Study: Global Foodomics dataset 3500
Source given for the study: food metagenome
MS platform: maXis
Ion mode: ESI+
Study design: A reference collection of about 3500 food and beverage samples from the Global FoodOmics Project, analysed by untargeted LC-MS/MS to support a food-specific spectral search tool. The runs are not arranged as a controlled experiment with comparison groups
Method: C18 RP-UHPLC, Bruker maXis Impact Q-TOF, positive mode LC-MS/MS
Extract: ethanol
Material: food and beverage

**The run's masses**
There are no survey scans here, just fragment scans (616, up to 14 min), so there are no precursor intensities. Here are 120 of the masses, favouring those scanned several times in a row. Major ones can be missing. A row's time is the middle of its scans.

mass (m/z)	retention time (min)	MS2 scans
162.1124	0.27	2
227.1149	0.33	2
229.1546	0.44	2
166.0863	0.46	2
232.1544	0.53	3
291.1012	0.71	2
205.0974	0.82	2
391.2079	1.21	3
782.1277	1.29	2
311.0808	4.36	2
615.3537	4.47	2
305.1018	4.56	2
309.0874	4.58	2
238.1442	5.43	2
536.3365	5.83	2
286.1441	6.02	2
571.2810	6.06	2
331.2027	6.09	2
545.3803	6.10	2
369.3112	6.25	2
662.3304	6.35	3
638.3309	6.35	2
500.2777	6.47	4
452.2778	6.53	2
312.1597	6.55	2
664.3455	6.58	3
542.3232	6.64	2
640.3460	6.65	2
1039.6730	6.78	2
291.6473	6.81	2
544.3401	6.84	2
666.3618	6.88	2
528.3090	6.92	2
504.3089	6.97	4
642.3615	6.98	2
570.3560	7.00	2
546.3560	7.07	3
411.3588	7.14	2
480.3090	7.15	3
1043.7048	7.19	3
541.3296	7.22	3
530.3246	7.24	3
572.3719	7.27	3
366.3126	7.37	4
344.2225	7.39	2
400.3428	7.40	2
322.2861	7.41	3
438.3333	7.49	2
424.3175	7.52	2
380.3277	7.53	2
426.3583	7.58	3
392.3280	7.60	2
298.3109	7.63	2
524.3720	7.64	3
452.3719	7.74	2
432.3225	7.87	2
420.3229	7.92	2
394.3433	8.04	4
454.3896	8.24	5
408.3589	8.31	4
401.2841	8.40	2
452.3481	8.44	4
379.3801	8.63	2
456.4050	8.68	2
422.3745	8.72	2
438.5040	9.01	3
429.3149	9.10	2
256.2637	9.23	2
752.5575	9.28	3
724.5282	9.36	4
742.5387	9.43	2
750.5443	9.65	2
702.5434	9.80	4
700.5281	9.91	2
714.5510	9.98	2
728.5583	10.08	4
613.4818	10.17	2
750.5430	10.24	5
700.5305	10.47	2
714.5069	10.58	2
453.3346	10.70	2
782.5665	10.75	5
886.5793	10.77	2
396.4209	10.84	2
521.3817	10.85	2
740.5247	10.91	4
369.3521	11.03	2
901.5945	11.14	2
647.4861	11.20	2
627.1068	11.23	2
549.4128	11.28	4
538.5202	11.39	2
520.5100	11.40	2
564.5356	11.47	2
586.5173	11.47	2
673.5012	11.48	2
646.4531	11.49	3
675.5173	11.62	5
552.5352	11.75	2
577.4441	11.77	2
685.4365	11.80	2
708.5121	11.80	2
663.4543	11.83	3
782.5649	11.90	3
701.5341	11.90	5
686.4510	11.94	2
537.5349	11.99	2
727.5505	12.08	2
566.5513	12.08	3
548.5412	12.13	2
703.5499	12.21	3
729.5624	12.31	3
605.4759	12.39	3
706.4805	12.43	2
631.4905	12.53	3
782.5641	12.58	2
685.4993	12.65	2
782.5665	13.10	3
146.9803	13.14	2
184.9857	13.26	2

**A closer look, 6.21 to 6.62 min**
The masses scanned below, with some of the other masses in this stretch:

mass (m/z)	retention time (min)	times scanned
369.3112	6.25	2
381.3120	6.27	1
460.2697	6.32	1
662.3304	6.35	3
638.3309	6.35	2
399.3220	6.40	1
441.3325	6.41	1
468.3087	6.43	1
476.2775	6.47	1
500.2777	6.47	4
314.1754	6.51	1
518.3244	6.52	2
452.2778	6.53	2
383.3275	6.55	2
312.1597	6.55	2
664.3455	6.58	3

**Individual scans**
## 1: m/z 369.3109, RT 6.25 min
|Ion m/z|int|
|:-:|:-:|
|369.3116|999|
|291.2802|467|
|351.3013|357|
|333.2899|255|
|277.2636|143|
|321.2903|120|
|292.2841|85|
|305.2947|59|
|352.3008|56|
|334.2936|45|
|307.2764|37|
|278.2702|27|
Likely formula C21H40N2O3 ([M+H]+, ion C21H41N2O3+).
Peaks: 369.3116 = precursor | 351.3013 = C21H39N2O2+ loss of H2O | 333.2899 = C21H37N2O+ loss of 2 H2O | 321.2903 = C20H37N2O+ loss of CH4O2 | 305.2947 = C20H37N2+ loss of CH2O2 + H2O | 291.2802 = C19H35N2+ loss of C2H6O3 | 277.2636 = C18H33N2+ loss of C3H8O3

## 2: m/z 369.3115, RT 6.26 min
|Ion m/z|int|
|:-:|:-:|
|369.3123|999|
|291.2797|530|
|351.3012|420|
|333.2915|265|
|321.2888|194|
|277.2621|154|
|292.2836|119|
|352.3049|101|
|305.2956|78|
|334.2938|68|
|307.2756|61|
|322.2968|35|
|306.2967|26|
Likely formula C21H40N2O3 ([M+H]+, ion C21H41N2O3+).
Peaks: 369.3123 = precursor | 351.3012 = C21H39N2O2+ loss of H2O | 333.2915 = C21H37N2O+ loss of 2 H2O | 307.2756 = C19H35N2O+ loss of C2H6O2 | 305.2956 = C20H37N2+ loss of CH2O2 + H2O | 291.2797 = C19H35N2+ loss of C2H6O3

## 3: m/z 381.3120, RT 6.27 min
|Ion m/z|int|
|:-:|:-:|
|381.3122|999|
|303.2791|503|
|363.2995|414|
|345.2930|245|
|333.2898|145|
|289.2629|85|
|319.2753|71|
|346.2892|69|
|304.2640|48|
Best ion formula, uncertain: C22H41N2O3+.

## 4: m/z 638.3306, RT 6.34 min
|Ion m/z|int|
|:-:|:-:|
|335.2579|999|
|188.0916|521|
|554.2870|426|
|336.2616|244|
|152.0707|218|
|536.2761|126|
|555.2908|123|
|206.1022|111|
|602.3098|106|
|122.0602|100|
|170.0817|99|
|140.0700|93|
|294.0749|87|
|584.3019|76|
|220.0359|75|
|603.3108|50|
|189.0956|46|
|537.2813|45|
Tentatively Hexosyl LPE 18:3, CCC=CCC=CCC=CCCCCCCCC(=O)OC(CO)COP(=O)(O)OCCNC1OC(CO)C(O)C(O)C1O or a related isomer (C29H52NO12P, [M+H]+). Likely class: Glycerophospholipids.
Possible structures for C29H52NO12P [M+H]+ (probability): Hexosyl LPE 18:3, CCC=CCC=CCC=CCCCCCCCC(=O)OC(CO)COP(=O)(O)OCCNC1OC(CO)C(O)C(O)C1O (0.19) | CCC=CCC=CCC=CCCCCCCCC(=O)OCC(O)COP(=O)(O)OCCNCC1(O)OCC(O)C(O)C1O (in silico) (0.07) | CCC=CCC=CCC=CCCCCCCCC(=O)OC(CO)COP(=O)(O)OCCNCC1(O)OCC(O)C(O)C1O (in silico) (0.04) | none of these (0.70)
Peaks: 602.3098 = C29H49NO10P+ loss of 2 H2O | 554.2870 = C28H45NO8P+ | 335.2579 = C21H35O3+ | 294.0749 = C10H17NO7P+ | 206.1022 = C8H16NO5+ | 188.0916 = C8H14NO4+ | 170.0817 = C8H12NO3+ | 152.0707 = C8H10NO2+ | 140.0700 = C7H10NO2+ | 122.0602 = C7H8NO+

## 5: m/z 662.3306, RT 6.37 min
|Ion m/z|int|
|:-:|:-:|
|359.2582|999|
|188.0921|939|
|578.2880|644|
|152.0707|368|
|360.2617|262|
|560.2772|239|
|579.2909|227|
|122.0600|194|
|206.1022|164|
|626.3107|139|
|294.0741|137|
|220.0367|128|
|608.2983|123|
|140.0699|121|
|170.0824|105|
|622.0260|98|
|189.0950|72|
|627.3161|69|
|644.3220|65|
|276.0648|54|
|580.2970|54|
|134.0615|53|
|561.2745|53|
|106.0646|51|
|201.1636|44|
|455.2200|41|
Best ion formula, uncertain: C31H53NO12P+.
Possible structures for C31H52NO12P [M+H]+ (probability): CCC=CCC=CCC=CCC=CCC=CCCCC(=O)OCC(O)COP(=O)(O)OCCNCC1(O)OCC(O)C(O)C1O (in silico) (0.11) | CCC=CCC=CCC=CCC=CCC=CCCCC(=O)OC(CO)COP(=O)(O)OCCNCC1(O)OCC(O)C(O)C1O (in silico) (0.05) | none of these (0.84)
Peaks: 644.3220 = C31H51NO11P+ loss of H2O | 626.3107 = C31H49NO10P+ loss of 2 H2O | 608.2983 = C31H47NO9P+ loss of 3 H2O | 578.2880 = C30H45NO8P+ | 560.2772 = C30H43NO7P+ | 455.2200 = C23H36O7P+ | 359.2582 = C23H35O3+ | 294.0741 = C10H17NO7P+ | 220.0367 = C7H11NO5P+ | 206.1022 = C8H16NO5+ | 201.1636 = C15H21+ | 188.0921 = C8H14NO4+ | 170.0824 = C8H12NO3+ | 152.0707 = C8H10NO2+ | 140.0699 = C7H10NO2+ | 122.0600 = C7H8NO+ | 106.0646 = C7H8N+

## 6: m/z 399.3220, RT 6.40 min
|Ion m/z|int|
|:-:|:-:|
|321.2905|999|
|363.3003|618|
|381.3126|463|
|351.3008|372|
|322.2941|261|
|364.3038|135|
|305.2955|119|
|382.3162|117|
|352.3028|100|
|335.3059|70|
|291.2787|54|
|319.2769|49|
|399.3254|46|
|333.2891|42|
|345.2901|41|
Likely formula C22H42N2O4 ([M+H]+, ion C22H43N2O4+).
Possible structures for C22H42N2O4 [M+H]+ (probability): 2-acetamido-N-(1,3-dihydroxyoctadec-4-en-2-yl)acetamide, CCCCCCCCCCCCCC=CC(O)C(CO)NC(=O)CNC(C)=O (0.10) | none of these (0.90)
Peaks: 399.3254 = precursor | 381.3126 = C22H41N2O3+ loss of H2O | 363.3003 = C22H39N2O2+ loss of 2 H2O | 351.3008 = C21H39N2O2+ loss of CH4O2 | 345.2901 = C22H37N2O+ loss of 3 H2O | 335.3059 = C21H39N2O+ loss of CH2O2 + H2O | 321.2905 = C20H37N2O+ loss of C2H6O3 | 305.2955 = C20H37N2+ loss of C2H6O4

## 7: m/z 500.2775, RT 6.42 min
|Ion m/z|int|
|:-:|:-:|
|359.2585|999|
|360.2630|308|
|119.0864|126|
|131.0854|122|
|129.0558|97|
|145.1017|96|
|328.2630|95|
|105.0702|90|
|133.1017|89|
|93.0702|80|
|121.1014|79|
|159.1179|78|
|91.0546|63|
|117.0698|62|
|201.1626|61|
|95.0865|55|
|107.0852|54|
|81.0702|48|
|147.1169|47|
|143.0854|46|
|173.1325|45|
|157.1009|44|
Lipid: LPE 20:5 (C25H42NO7P, [M+H]+).
Peaks: 359.2585 = C23H35O3+ | 328.2630 = C22H34NO+ | 173.1325 = C13H17+ | 159.1179 = C12H15+ | 157.1009 = C12H13+ | 147.1169 = C11H15+ | 145.1017 = C11H13+ | 143.0854 = C11H11+ | 133.1017 = C10H13+ | 131.0854 = C10H11+ | 121.1014 = C9H13+ | 119.0864 = C9H11+ | 117.0698 = C9H9+ | 107.0852 = C8H11+ | 105.0702 = C8H9+ | 95.0865 = C7H11+ | 93.0702 = C7H9+ | 91.0546 = C7H7+ | 81.0702 = C6H9+

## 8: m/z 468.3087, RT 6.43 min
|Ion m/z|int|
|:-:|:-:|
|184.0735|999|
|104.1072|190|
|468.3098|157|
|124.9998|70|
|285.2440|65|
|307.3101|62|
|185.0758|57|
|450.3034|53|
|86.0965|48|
[M+H]+ of LPC 14:0, C22H46NO7P (rule-based lipid annotation). The spectrum gives chain length, not branching or attachment site.
Peaks: 468.3098 = precursor | 184.0735 = C5H15NO4P+ | 124.9998 = C2H6O4P+ | 104.1072 = C5H14NO+ | 86.0965 = C5H12N+

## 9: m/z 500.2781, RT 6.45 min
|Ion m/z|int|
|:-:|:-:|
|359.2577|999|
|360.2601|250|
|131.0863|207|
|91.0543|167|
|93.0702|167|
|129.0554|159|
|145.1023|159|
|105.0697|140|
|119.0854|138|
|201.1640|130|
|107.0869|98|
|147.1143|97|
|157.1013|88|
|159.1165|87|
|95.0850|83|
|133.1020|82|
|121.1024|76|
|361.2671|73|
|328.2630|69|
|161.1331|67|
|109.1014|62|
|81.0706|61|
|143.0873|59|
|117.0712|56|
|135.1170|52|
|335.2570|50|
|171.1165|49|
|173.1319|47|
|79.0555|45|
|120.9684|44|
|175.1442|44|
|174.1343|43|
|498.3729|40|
LPE 20:5, C25H42NO7P, [M+H]+; lysophosphatidylethanolamine by its class-specific fragments.
Peaks: 359.2577 = C23H35O3+ | 328.2630 = C22H34NO+ | 201.1640 = C15H21+ | 173.1319 = C13H17+ | 171.1165 = C13H15+ | 161.1331 = C12H17+ | 159.1165 = C12H15+ | 157.1013 = C12H13+ | 145.1023 = C11H13+ | 135.1170 = C10H15+ | 133.1020 = C10H13+ | 131.0863 = C10H11+ | 129.0554 = C6H9O3+ | 120.9684 = C2H2O4P+ | 119.0854 = C9H11+ | 109.1014 = C8H13+ | 105.0697 = C8H9+ | 95.0850 = C7H11+ | 93.0702 = C7H9+ | 91.0543 = C7H7+ | 81.0706 = C6H9+

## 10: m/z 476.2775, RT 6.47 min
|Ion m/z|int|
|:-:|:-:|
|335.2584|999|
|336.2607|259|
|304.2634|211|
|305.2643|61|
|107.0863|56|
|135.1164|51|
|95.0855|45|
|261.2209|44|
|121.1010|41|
Lipid: LPE 18:3 (C23H42NO7P, [M+H]+).
Peaks: 335.2584 = C21H35O3+ | 304.2634 = C20H34NO+ | 261.2209 = C18H29O+ | 135.1164 = C10H15+ | 121.1010 = C9H13+ | 107.0863 = C8H11+ | 95.0855 = C7H11+

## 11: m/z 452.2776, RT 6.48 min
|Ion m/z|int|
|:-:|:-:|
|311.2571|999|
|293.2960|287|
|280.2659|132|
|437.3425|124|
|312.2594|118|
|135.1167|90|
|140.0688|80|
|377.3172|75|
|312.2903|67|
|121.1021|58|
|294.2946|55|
Level 3: LPE 16:1 | C21H42NO7P | [M+H]+.
Peaks: 312.2903 = C19H38NO2+ | 135.1167 = C10H15+ | 121.1021 = C9H13+

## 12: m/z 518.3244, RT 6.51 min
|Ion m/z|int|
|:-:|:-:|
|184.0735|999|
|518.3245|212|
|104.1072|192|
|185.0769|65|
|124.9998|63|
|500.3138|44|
Fragments are those of a lysophosphatidylcholine. Mass fits LPC 18:3, C26H48NO7P, as [M+H]+.
Peaks: 518.3245 = precursor | 500.3138 = C26H47NO6P+ loss of H2O | 184.0735 = C5H15NO4P+ | 124.9998 = C2H6O4P+ | 104.1072 = C5H14NO+

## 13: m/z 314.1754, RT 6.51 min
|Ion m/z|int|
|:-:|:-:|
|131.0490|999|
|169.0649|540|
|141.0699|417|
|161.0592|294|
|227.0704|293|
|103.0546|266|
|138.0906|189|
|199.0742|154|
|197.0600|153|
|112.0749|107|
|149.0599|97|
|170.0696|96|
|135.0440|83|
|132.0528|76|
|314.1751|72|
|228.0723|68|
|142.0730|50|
Composition C19H24NO3+; not identified further. Likely class: Benzodioxoles.
Peaks: 314.1751 = precursor | 227.0704 = C14H11O3+ loss of C5H13N | 197.0600 = C13H9O2+ | 169.0649 = C12H9O+ | 161.0592 = C10H9O2+ | 149.0599 = C9H9O2+ | 141.0699 = C11H9+ | 138.0906 = C8H12NO+ | 135.0440 = C8H7O2+ | 131.0490 = C9H7O+ | 112.0749 = C6H10NO+ | 103.0546 = C8H7+

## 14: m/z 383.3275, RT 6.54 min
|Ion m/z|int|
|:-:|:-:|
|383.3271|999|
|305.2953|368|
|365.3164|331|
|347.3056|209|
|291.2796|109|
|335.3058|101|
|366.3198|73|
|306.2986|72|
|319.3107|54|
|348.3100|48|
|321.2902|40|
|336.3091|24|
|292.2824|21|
Likely formula C22H42N2O3 ([M+H]+, ion C22H43N2O3+).
Peaks: 383.3271 = precursor | 365.3164 = C22H41N2O2+ loss of H2O | 347.3056 = C22H39N2O+ loss of 2 H2O | 335.3058 = C21H39N2O+ loss of CH4O2 | 321.2902 = C20H37N2O+ loss of C2H6O2 | 319.3107 = C21H39N2+ loss of CH2O2 + H2O | 305.2953 = C20H37N2+ loss of C2H6O3 | 291.2796 = C19H35N2+ loss of C3H8O3

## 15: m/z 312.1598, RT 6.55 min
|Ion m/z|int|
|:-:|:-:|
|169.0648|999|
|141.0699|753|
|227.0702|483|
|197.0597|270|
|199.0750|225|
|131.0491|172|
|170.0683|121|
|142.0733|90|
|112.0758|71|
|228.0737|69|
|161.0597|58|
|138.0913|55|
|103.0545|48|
Composition C19H22NO3+; not identified further. Likely class: Benzodioxoles.
Peaks: 227.0702 = C14H11O3+ loss of C5H11N | 199.0750 = C13H11O2+ | 197.0597 = C13H9O2+ | 169.0648 = C12H9O+ | 161.0597 = C10H9O2+ | 141.0699 = C11H9+ | 138.0913 = C8H12NO+ | 131.0491 = C9H7O+ | 112.0758 = C6H10NO+ | 103.0545 = C8H7+

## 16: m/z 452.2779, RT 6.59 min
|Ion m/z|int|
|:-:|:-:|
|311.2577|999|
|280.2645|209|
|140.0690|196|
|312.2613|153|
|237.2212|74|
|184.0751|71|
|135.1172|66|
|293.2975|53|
Composition C21H43NO7P+; not identified further. Likely class: Glycerophospholipids.
Peaks: 311.2577 = C19H35O3+ | 280.2645 = C18H34NO+ | 237.2212 = C16H29O+ | 184.0751 = C12H10NO+ | 135.1172 = C10H15+

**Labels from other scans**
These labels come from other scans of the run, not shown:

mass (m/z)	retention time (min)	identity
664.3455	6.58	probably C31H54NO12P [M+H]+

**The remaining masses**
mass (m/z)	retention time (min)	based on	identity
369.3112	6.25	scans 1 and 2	probably C21H40N2O3 [M+H]+
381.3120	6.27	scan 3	tentatively C22H41N2O3+
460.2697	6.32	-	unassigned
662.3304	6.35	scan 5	tentatively C31H53NO12P+
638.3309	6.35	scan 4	tentatively Hexosyl LPE 18:3 or an isomer, C29H52NO12P [M+H]+
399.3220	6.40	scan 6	probably C22H42N2O4 [M+H]+
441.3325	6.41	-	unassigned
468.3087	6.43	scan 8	LPC 14:0, C22H46NO7P [M+H]+
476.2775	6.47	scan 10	LPE 18:3, C23H42NO7P [M+H]+
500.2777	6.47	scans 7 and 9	LPE 20:5, C25H42NO7P [M+H]+
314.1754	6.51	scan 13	C19H24NO3+
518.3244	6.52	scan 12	LPC 18:3, C26H48NO7P [M+H]+
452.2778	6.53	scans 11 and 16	LPE 16:1, C21H42NO7P [M+H]+
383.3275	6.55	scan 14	probably C22H42N2O3 [M+H]+
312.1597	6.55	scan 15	C19H22NO3+